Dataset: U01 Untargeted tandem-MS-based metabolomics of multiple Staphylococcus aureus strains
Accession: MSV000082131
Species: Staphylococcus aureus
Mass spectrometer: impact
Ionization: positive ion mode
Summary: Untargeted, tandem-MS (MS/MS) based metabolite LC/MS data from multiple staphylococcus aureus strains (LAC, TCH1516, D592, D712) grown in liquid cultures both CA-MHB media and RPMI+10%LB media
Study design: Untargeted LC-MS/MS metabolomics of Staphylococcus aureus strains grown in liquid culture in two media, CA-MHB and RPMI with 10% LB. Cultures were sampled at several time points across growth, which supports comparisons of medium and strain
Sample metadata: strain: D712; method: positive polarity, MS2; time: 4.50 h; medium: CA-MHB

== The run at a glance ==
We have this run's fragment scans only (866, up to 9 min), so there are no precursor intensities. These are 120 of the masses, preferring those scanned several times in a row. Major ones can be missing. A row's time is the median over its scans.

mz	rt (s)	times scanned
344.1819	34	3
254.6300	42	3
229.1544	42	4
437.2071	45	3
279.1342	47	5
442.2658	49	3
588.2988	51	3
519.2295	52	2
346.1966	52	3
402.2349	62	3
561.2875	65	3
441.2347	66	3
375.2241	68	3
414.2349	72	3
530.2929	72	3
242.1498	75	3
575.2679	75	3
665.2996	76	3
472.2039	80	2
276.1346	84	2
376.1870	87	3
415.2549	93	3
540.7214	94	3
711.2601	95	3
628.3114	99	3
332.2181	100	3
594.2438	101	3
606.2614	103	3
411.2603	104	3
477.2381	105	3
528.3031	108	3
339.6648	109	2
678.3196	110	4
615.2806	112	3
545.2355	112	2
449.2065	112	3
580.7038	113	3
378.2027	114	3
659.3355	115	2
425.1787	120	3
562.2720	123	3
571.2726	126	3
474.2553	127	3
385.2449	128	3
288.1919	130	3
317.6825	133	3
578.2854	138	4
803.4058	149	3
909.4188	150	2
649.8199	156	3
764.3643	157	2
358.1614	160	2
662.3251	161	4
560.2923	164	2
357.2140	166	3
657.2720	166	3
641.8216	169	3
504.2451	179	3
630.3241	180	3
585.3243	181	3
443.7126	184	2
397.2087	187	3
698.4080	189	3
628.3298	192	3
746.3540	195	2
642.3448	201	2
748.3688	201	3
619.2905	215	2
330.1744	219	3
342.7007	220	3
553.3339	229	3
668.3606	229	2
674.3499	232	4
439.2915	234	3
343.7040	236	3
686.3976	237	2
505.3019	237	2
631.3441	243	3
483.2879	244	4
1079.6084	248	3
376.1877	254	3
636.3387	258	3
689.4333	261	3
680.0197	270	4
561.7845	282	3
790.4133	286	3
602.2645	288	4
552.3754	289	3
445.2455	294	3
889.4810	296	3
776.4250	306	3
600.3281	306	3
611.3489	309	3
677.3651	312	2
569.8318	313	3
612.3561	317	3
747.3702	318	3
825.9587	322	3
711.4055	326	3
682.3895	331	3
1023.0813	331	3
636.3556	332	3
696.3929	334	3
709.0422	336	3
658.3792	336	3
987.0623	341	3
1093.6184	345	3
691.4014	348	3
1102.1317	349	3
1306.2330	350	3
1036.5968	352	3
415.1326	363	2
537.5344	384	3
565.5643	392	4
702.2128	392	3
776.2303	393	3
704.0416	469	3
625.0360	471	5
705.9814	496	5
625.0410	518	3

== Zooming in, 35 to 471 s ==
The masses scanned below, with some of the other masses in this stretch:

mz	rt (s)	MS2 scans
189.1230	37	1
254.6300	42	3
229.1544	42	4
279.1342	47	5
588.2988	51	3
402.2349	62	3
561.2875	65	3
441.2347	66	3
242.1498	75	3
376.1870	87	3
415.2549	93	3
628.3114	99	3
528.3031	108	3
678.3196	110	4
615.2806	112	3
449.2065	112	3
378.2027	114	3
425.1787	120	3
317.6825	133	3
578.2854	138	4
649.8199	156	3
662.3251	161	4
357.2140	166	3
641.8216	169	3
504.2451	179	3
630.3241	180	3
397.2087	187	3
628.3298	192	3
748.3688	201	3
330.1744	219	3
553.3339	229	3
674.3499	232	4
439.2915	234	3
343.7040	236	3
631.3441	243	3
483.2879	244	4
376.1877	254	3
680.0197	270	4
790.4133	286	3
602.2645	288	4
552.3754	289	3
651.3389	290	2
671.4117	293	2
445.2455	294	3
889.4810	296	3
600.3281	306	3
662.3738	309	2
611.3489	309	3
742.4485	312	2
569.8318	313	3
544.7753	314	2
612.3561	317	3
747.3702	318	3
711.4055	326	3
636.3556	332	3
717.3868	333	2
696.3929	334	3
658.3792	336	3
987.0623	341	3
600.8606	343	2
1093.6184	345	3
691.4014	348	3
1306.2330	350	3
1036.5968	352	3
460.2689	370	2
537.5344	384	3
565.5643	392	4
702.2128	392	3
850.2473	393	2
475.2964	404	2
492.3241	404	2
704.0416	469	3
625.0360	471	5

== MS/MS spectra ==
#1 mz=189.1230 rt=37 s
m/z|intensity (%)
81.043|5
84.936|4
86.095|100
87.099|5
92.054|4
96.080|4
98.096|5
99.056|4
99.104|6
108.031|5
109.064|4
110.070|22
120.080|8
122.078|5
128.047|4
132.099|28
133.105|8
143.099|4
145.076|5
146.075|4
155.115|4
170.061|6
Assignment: C8H17N2O3+; most likely C8H16N2O3 as [M+H]+. No structure assigned. (p = 0.99). Class: Carboxylic acids and derivatives.
Peak assignments:
- 98.096 = C6H12N+
- 86.095 = C5H12N+
Ranked candidates for C8H16N2O3 [M+H]+:
- Gly-Leu, CC(C)CC(NC(=O)CN)C(=O)O, p=0.25
- 4-methyl-2-(methylcarbamoylamino)pentanoic acid, CNC(=O)NC(CC(C)C)C(=O)O, p=0.09
- Gly-Ile, CCC(C)C(NC(=O)CN)C(=O)O, p=0.04
- none of these, p=0.62

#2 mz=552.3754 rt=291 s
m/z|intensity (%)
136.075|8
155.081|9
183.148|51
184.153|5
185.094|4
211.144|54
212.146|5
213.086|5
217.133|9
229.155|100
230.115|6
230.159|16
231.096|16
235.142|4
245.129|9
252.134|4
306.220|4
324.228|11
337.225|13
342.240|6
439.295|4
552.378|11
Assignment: C28H50N5O6+; most likely C28H49N5O6 as [M+H]+. No structure assigned. (p = 0.90).
Peak assignments:
- 552.378 = precursor
- 439.295 = C27H39N2O3+
- 324.228 = C17H30N3O3+
- 235.142 = C13H19N2O2+
- 231.096 = C9H15N2O5+
- 230.115 = C14H16NO2+
- 229.155 = C11H21N2O3+
- 217.133 = C13H17N2O+
- 213.086 = C9H13N2O4+
- 211.144 = C11H19N2O2+
- 183.148 = C10H19N2O+
- 155.081 = C7H11N2O2+
- 136.075 = C8H10NO+
Ranked candidates for C28H49N5O6 [M+H]+:
- CC(C)CC(N)C(=O)N1CCCC1C(=O)NC(CC(C)C)C(=O)N1CCCC1C(=O)NC(CC(C)C)C(=O)O, p=0.11
- CCC(C)C(N)C(=O)N1CCCC1C(=O)NC(C(=O)N1CCCC1C(=O)NC(C(=O)O)C(C)CC)C(C)CC (in silico), p=0.04
- none of these, p=0.85

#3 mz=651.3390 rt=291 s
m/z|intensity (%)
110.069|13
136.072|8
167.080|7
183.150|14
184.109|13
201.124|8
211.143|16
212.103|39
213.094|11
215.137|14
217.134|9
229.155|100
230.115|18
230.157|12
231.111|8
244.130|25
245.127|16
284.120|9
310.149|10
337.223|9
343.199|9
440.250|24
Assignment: Ion formula probably C30H47N6O10+. A better scan would help confirm this. (p = 0.69).
Peak assignments:
- 343.199 = C20H27N2O3+
- 245.127 = C14H17N2O2+
- 231.111 = C13H15N2O2+
- 229.155 = C11H21N2O3+
- 217.134 = C13H17N2O+
- 215.137 = C10H19N2O3+
- 211.143 = C11H19N2O2+
- 201.124 = C9H17N2O3+
- 167.080 = C8H11N2O2+

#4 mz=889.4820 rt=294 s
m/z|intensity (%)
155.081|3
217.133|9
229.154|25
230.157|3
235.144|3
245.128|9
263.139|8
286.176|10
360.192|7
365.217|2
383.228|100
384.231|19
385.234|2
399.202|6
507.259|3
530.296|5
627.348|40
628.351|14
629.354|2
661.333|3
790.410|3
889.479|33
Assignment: Tentatively CCC(C)C(NC(=O)C1CCCN1C(=O)CNC(=O)C1CCCN1C(=O)C(Cc1ccccc1)NC(=O)C1CCCN1C(=O)C(Cc1ccc(O)cc1)NC(=O)C(N)C(C)C)C(=O)O or a related isomer (C46H64N8O10, [M+H]+). (p = 0.51). Class: Carboxylic acids and derivatives.
Peak assignments:
- 889.479 = precursor
- 263.139 = C14H19N2O3+
- 245.128 = C14H17N2O2+
- 229.154 = C11H21N2O3+
- 217.133 = C13H17N2O+
Ranked candidates for C46H64N8O10 [M+H]+:
- CCC(C)C(NC(=O)C1CCCN1C(=O)CNC(=O)C1CCCN1C(=O)C(Cc1ccccc1)NC(=O)C1CCCN1C(=O)C(Cc1ccc(O)cc1)NC(=O)C(N)C(C)C)C(=O)O, p=0.38
- none of these, p=0.62

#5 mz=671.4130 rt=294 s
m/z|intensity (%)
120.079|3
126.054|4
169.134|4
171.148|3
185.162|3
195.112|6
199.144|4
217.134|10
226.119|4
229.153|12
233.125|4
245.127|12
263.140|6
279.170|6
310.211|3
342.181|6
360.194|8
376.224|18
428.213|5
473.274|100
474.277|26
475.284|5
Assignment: Tentatively CC(C)CC(NC(=O)C(Cc1ccccc1)NC(=O)C1CCCN1C(=O)C1CCCN1C(=O)C(NC(=O)C(N)C(C)C)C(C)C)C(=O)O or a related isomer (C35H54N6O7, [M+H]+). (p = 0.56).
Peak assignments:
- 473.274 = C25H37N4O5+
- 360.194 = C24H26NO2+
- 279.170 = C15H23N2O3+
- 245.127 = C14H17N2O2+
- 229.153 = C11H21N2O3+
- 226.119 = C10H16N3O3+
- 217.134 = C13H17N2O+
- 199.144 = C10H19N2O2+
- 195.112 = C10H15N2O2+

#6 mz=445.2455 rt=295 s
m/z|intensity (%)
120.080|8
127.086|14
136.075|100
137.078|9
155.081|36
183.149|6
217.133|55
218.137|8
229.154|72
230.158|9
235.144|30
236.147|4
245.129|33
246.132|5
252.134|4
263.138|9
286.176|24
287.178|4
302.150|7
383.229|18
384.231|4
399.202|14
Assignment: Precursor loses C2H6O to 399.202. Fragments with one fitting formula: 120.080 C8H10N+.

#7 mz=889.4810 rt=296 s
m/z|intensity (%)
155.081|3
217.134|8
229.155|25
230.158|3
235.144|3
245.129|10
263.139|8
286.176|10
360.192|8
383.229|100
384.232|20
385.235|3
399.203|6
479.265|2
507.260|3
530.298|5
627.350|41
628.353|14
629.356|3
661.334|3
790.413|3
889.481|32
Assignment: Tentatively CCC(C)C(NC(=O)C1CCCN1C(=O)CNC(=O)C1CCCN1C(=O)C(Cc1ccccc1)NC(=O)C1CCCN1C(=O)C(Cc1ccc(O)cc1)NC(=O)C(N)C(C)C)C(=O)O or a related isomer (C46H64N8O10, [M+H]+). (p = 0.51). Class: Carboxylic acids and derivatives.
Peak assignments:
- 889.481 = precursor
- 263.139 = C14H19N2O3+
- 229.155 = C11H21N2O3+
- 217.134 = C13H17N2O+
Ranked candidates for C46H64N8O10 [M+H]+:
- CCC(C)C(NC(=O)C1CCCN1C(=O)CNC(=O)C1CCCN1C(=O)C(Cc1ccccc1)NC(=O)C1CCCN1C(=O)C(Cc1ccc(O)cc1)NC(=O)C(N)C(C)C)C(=O)O, p=0.38
- none of these, p=0.62

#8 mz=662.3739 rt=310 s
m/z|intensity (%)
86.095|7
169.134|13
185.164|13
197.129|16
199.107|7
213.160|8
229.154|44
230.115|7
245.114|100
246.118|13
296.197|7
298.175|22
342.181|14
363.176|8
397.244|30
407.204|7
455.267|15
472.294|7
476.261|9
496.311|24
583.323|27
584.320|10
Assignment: Fragments with one fitting formula: 169.134 C9H17N2O+, 86.095 C5H12N+.

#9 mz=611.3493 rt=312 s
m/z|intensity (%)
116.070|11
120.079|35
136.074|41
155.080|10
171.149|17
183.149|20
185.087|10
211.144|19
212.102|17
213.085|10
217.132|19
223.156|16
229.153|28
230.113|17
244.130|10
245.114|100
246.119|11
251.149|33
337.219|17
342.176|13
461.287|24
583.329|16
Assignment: Fragments with one fitting formula: 171.149 C9H19N2O+, 116.070 C5H10NO2+.

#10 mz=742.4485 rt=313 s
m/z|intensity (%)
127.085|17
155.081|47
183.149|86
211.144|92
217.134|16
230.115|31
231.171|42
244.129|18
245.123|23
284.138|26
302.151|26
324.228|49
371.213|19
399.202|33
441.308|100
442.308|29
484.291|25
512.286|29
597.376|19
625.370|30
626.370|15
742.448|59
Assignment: Tentatively CCC(C)C(NC(=O)C(NC(=O)C1CCCN1C(=O)C(Cc1ccccc1)NC(=O)C1CCCN1C(=O)CN)C(C)CC)C(=O)NC(C(=O)O)C(C)C or a related isomer (C38H59N7O8, [M+H]+). (p = 0.52).
Peak assignments:
- 742.448 = precursor
- 512.286 = C27H38N5O5+
- 302.151 = C21H20NO+
- 284.138 = C16H18N3O2+
- 245.123 = C9H17N4O4+
- 231.171 = C11H23N2O3+
- 217.134 = C13H17N2O+
- 211.144 = C11H19N2O2+
- 183.149 = C10H19N2O+
- 155.081 = C7H11N2O2+
Ranked candidates for C38H59N7O8 [M+H]+:
- CCC(C)C(NC(=O)C(NC(=O)C1CCCN1C(=O)C(Cc1ccccc1)NC(=O)C1CCCN1C(=O)CN)C(C)CC)C(=O)NC(C(=O)O)C(C)C, p=0.42
- CCC(C)C(NC(=O)C1CCCN1C(=O)C(Cc1ccccc1)NC(=O)C1CCCN1C(=O)CN)C(=O)NC(CC(C)C)C(=O)NC(C(=O)O)C(C)C, p=0.12
- none of these, p=0.46

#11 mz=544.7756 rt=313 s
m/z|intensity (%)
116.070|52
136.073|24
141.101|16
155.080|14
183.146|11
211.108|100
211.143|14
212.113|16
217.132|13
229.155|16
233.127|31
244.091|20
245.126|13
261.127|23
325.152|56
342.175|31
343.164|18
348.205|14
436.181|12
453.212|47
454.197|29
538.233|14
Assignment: Fragments with one fitting formula: 116.070 C5H10NO2+.

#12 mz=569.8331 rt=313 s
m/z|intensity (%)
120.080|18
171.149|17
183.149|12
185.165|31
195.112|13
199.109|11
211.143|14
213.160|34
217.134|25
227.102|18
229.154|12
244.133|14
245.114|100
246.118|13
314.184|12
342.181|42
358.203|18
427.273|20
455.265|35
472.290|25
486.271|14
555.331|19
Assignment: Unknown.

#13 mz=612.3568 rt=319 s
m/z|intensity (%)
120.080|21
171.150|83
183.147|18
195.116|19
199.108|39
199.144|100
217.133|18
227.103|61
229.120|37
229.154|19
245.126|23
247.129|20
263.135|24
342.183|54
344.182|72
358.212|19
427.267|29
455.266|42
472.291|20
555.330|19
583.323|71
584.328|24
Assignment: Fragments with one fitting formula: 120.080 C8H10N+. Often a marker: 120.080 (phenylalanine immonium); isomers are possible.

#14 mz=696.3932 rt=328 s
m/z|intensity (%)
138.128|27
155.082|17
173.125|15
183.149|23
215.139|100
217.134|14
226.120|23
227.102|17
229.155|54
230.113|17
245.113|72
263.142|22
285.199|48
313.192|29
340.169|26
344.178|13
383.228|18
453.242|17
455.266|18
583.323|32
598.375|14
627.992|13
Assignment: Fragments with one fitting formula: 138.128 C9H16N+.

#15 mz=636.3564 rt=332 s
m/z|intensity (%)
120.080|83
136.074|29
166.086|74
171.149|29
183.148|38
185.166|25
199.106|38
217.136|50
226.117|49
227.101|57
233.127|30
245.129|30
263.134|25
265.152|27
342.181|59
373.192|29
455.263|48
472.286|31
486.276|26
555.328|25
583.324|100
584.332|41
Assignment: Fragments with one fitting formula: 120.080 C8H10N+. Often a marker: 120.080 (phenylalanine immonium); isomers are possible.

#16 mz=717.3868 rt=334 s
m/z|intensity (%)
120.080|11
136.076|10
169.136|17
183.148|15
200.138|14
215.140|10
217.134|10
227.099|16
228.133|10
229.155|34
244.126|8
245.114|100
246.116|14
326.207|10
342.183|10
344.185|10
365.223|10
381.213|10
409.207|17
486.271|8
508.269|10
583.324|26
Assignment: Fragments with one fitting formula: 120.080 C8H10N+.

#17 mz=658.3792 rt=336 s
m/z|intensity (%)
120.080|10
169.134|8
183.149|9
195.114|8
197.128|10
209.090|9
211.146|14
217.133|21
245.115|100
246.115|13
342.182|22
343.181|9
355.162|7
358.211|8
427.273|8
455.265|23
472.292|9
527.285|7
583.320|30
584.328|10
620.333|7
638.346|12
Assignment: Fragments with one fitting formula: 169.134 C9H17N2O+, 120.080 C8H10N+.

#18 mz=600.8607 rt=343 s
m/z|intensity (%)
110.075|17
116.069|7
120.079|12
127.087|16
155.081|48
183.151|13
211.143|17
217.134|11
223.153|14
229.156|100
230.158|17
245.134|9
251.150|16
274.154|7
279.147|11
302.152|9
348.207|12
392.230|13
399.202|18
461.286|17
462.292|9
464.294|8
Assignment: Fragments with one fitting formula: 127.087 C6H11N2O+, 116.069 C5H10NO2+.

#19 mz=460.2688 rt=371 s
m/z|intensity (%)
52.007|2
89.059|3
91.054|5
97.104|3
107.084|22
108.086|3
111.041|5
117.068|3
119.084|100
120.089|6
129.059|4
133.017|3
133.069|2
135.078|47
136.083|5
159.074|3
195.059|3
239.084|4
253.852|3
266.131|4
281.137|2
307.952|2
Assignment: Ion formula C26H38NO6+; adduct and structure open. A better scan would help confirm this. (p = 0.96).
Peak assignments:
- 119.084 = C9H11+
- 107.084 = C8H11+
- 91.054 = C7H7+

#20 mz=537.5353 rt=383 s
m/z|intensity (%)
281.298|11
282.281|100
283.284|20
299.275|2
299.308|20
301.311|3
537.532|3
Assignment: Ion formula C34H69N2O2+; adduct and structure open. A better scan would help confirm this.

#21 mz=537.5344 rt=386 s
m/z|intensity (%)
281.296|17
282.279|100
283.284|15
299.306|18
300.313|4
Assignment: Tentatively N-[2-(hexadecanoylamino)ethyl]hexadecanamide, CCCCCCCCCCCCCCCC(=O)NCCNC(=O)CCCCCCCCCCCCCCC or a related isomer (C34H68N2O2, [M+H]+). (p = 0.68). Class: Fatty Acyls.
Peak assignments:
- 299.306 = C18H39N2O+
- 282.279 = C18H36NO+
- 281.296 = C18H37N2+

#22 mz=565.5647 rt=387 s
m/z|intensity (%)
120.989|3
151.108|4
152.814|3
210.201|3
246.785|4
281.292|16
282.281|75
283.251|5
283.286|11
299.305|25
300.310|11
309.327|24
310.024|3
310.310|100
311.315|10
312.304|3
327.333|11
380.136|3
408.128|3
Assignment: [M+H]+ of C36H72N2O2; probably N-[2-(hexadecanoylamino)ethyl]octadecanamide, CCCCCCCCCCCCCCCCCC(=O)NCCNC(=O)CCCCCCCCCCCCCCC or a near isomer. (p = 0.73). Class: Fatty Acyls.
Peak assignments:
- 327.333 = C20H43N2O+
- 310.310 = C20H40NO+
- 309.327 = C20H41N2+
- 299.305 = C18H39N2O+
- 281.292 = C18H37N2+

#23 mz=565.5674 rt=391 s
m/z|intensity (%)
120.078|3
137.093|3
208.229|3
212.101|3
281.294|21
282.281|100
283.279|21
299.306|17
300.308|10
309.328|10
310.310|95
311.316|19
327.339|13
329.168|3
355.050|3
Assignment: Ion formula C36H73N2O2+; adduct and structure open. A better scan would help confirm this.

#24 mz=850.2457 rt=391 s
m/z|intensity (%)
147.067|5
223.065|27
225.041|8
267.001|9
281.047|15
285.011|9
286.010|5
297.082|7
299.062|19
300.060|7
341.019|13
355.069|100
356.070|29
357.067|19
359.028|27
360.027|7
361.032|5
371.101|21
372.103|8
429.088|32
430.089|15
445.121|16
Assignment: Likely siloxane background ion. (p = 0.95)

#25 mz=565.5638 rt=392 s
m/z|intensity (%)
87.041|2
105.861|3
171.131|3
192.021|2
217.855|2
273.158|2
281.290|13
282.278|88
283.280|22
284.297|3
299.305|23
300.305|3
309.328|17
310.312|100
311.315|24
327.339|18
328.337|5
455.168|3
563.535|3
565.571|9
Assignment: Ion formula C36H73N2O2+; adduct and structure open. A better scan would help confirm this.

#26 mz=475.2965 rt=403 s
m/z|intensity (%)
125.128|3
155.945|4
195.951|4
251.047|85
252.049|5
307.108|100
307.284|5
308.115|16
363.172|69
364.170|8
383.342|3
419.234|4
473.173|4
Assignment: C28H44O4P+; most likely C28H43O4P as [M+H]+. No structure assigned. (p = 0.89). Class: Organic phosphoric acids and derivatives.
Peak assignments:
- 363.172 = C20H28O4P+
- 307.108 = C16H20O4P+

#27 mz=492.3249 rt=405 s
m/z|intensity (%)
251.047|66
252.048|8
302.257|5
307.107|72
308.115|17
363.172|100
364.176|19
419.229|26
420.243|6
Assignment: Elutes with scan 26, and together they fit one molecule, C28H43O4P, as [M+H]+ there and [M+NH4]+ here. [M+NH4]+ of C28H43O4P; best candidate, uncertain: bis(2,4-ditert-butylphenyl) hydrogen phosphate, CC(C)(C)c1ccc(OP(=O)(O)Oc2ccc(C(C)(C)C)cc2C(C)(C)C)c(C(C)(C)C)c1. (p = 0.64). Class: Organic phosphoric acids and derivatives.
Peak assignments:
- 419.229 = C24H36O4P+
- 363.172 = C20H28O4P+
- 307.107 = C16H20O4P+
Ranked candidates for C28H43O4P [M+NH4]+:
- bis(2,4-ditert-butylphenyl) hydrogen phosphate, CC(C)(C)c1ccc(OP(=O)(O)Oc2ccc(C(C)(C)C)cc2C(C)(C)C)c(C(C)(C)C)c1, p=0.64
- bis(2,6-ditert-butylphenyl) hydrogen phosphate, CC(C)(C)c1cccc(C(C)(C)C)c1OP(=O)(O)Oc1c(C(C)(C)C)cccc1C(C)(C)C, p=0.04
- bis(3,5-ditert-butylphenyl) hydrogen phosphate, CC(C)(C)c1cc(OP(=O)(O)Oc2cc(C(C)(C)C)cc(C(C)(C)C)c2)cc(C(C)(C)C)c1, p=0.03
- none of these, p=0.29

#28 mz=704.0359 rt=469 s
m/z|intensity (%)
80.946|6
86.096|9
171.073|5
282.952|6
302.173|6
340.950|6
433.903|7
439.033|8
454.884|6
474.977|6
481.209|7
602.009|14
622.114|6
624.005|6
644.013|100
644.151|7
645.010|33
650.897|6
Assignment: Precursor loses C2H4O2 to 644.013. Fragments with one fitting formula: 86.096 C5H12N+.

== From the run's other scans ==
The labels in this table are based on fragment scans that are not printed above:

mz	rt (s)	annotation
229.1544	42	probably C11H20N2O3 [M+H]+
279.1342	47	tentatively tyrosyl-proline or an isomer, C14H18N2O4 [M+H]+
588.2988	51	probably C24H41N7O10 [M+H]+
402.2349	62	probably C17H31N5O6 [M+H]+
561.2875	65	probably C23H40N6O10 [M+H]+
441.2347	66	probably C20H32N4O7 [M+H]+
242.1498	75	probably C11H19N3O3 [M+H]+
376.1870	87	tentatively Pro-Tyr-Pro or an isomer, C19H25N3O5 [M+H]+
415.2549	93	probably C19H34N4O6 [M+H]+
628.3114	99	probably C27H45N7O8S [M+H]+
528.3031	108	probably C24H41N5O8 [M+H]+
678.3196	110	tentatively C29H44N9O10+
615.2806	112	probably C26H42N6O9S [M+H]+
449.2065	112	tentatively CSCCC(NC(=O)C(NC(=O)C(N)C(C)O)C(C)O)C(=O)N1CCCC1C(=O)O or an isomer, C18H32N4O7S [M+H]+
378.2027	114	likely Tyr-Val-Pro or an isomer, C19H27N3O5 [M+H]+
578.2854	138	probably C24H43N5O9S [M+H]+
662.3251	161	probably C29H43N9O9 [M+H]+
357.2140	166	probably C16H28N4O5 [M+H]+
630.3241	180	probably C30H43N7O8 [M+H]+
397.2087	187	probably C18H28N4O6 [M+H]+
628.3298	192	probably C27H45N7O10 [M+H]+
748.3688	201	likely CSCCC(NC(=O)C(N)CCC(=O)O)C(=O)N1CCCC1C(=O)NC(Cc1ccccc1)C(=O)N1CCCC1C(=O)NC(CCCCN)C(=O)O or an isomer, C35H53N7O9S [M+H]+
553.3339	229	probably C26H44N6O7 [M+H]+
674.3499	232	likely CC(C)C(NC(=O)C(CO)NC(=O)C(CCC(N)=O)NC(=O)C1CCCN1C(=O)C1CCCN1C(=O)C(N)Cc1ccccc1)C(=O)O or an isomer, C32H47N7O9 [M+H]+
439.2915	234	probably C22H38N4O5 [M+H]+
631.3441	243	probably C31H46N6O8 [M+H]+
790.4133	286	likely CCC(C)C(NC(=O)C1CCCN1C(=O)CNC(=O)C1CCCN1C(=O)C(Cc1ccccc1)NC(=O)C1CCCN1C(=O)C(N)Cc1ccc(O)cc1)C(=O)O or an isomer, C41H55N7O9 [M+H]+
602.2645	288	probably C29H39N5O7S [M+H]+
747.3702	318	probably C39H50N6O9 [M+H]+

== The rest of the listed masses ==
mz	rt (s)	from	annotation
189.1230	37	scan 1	probably C8H16N2O3 [M+H]+
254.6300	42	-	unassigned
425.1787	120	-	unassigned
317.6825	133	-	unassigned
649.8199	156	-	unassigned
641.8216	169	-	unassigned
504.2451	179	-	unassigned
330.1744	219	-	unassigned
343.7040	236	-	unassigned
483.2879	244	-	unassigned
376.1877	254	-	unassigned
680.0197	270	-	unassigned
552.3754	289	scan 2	probably C28H49N5O6 [M+H]+
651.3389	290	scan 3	tentatively C30H47N6O10+
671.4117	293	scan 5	tentatively CC(C)CC(NC(=O)C(Cc1ccccc1)NC(=O)C1CCCN1C(=O)C1CCCN1C(=O)C(NC(=O)C(N)C(C)C)C(C)C)C(=O)O or an isomer, C35H54N6O7 [M+H]+
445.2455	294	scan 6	unassigned
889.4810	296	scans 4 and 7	tentatively CCC(C)C(NC(=O)C1CCCN1C(=O)CNC(=O)C1CCCN1C(=O)C(Cc1ccccc1)NC(=O)C1CCCN1C(=O)C(Cc1ccc(O)cc1)NC(=O)C(N)C(C)C)C(=O)O or an isomer, C46H64N8O10 [M+H]+
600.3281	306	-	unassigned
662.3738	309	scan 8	unassigned
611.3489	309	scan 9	unassigned
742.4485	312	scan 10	tentatively CCC(C)C(NC(=O)C(NC(=O)C1CCCN1C(=O)C(Cc1ccccc1)NC(=O)C1CCCN1C(=O)CN)C(C)CC)C(=O)NC(C(=O)O)C(C)C or an isomer, C38H59N7O8 [M+H]+
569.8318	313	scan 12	unassigned
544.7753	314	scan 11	unassigned
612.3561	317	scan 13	unassigned
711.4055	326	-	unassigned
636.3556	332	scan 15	unassigned
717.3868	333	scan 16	unassigned
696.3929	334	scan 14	unassigned
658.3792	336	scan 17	unassigned
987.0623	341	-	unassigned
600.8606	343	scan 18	unassigned
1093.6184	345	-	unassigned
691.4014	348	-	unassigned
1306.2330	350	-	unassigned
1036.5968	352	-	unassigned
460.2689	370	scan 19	probably C26H38NO6+
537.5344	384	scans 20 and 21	tentatively N-[2-(hexadecanoylamino)ethyl]hexadecanamide or an isomer, C34H68N2O2 [M+H]+, usually a lab contaminant
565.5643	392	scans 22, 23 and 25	likely N-[2-(hexadecanoylamino)ethyl]octadecanamide or an isomer, C36H72N2O2 [M+H]+, usually a lab contaminant
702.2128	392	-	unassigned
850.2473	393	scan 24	probably a siloxane background ion
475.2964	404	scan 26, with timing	probably [M+H]+ of the molecule that gives 492.3241 (C28H43O4P), usually a lab contaminant
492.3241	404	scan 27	tentatively bis(2,4-ditert-butylphenyl) hydrogen phosphate, C28H43O4P [M+NH4]+, usually a lab contaminant
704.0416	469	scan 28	unassigned
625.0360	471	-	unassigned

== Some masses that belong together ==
- At 404 s, 2 masses probably come from one molecule, tentatively bis(2,4-ditert-butylphenyl) hydrogen phosphate (C28H43O4P), usually a lab contaminant: 492.3241 [M+NH4]+ and 475.2964 [M+H]+.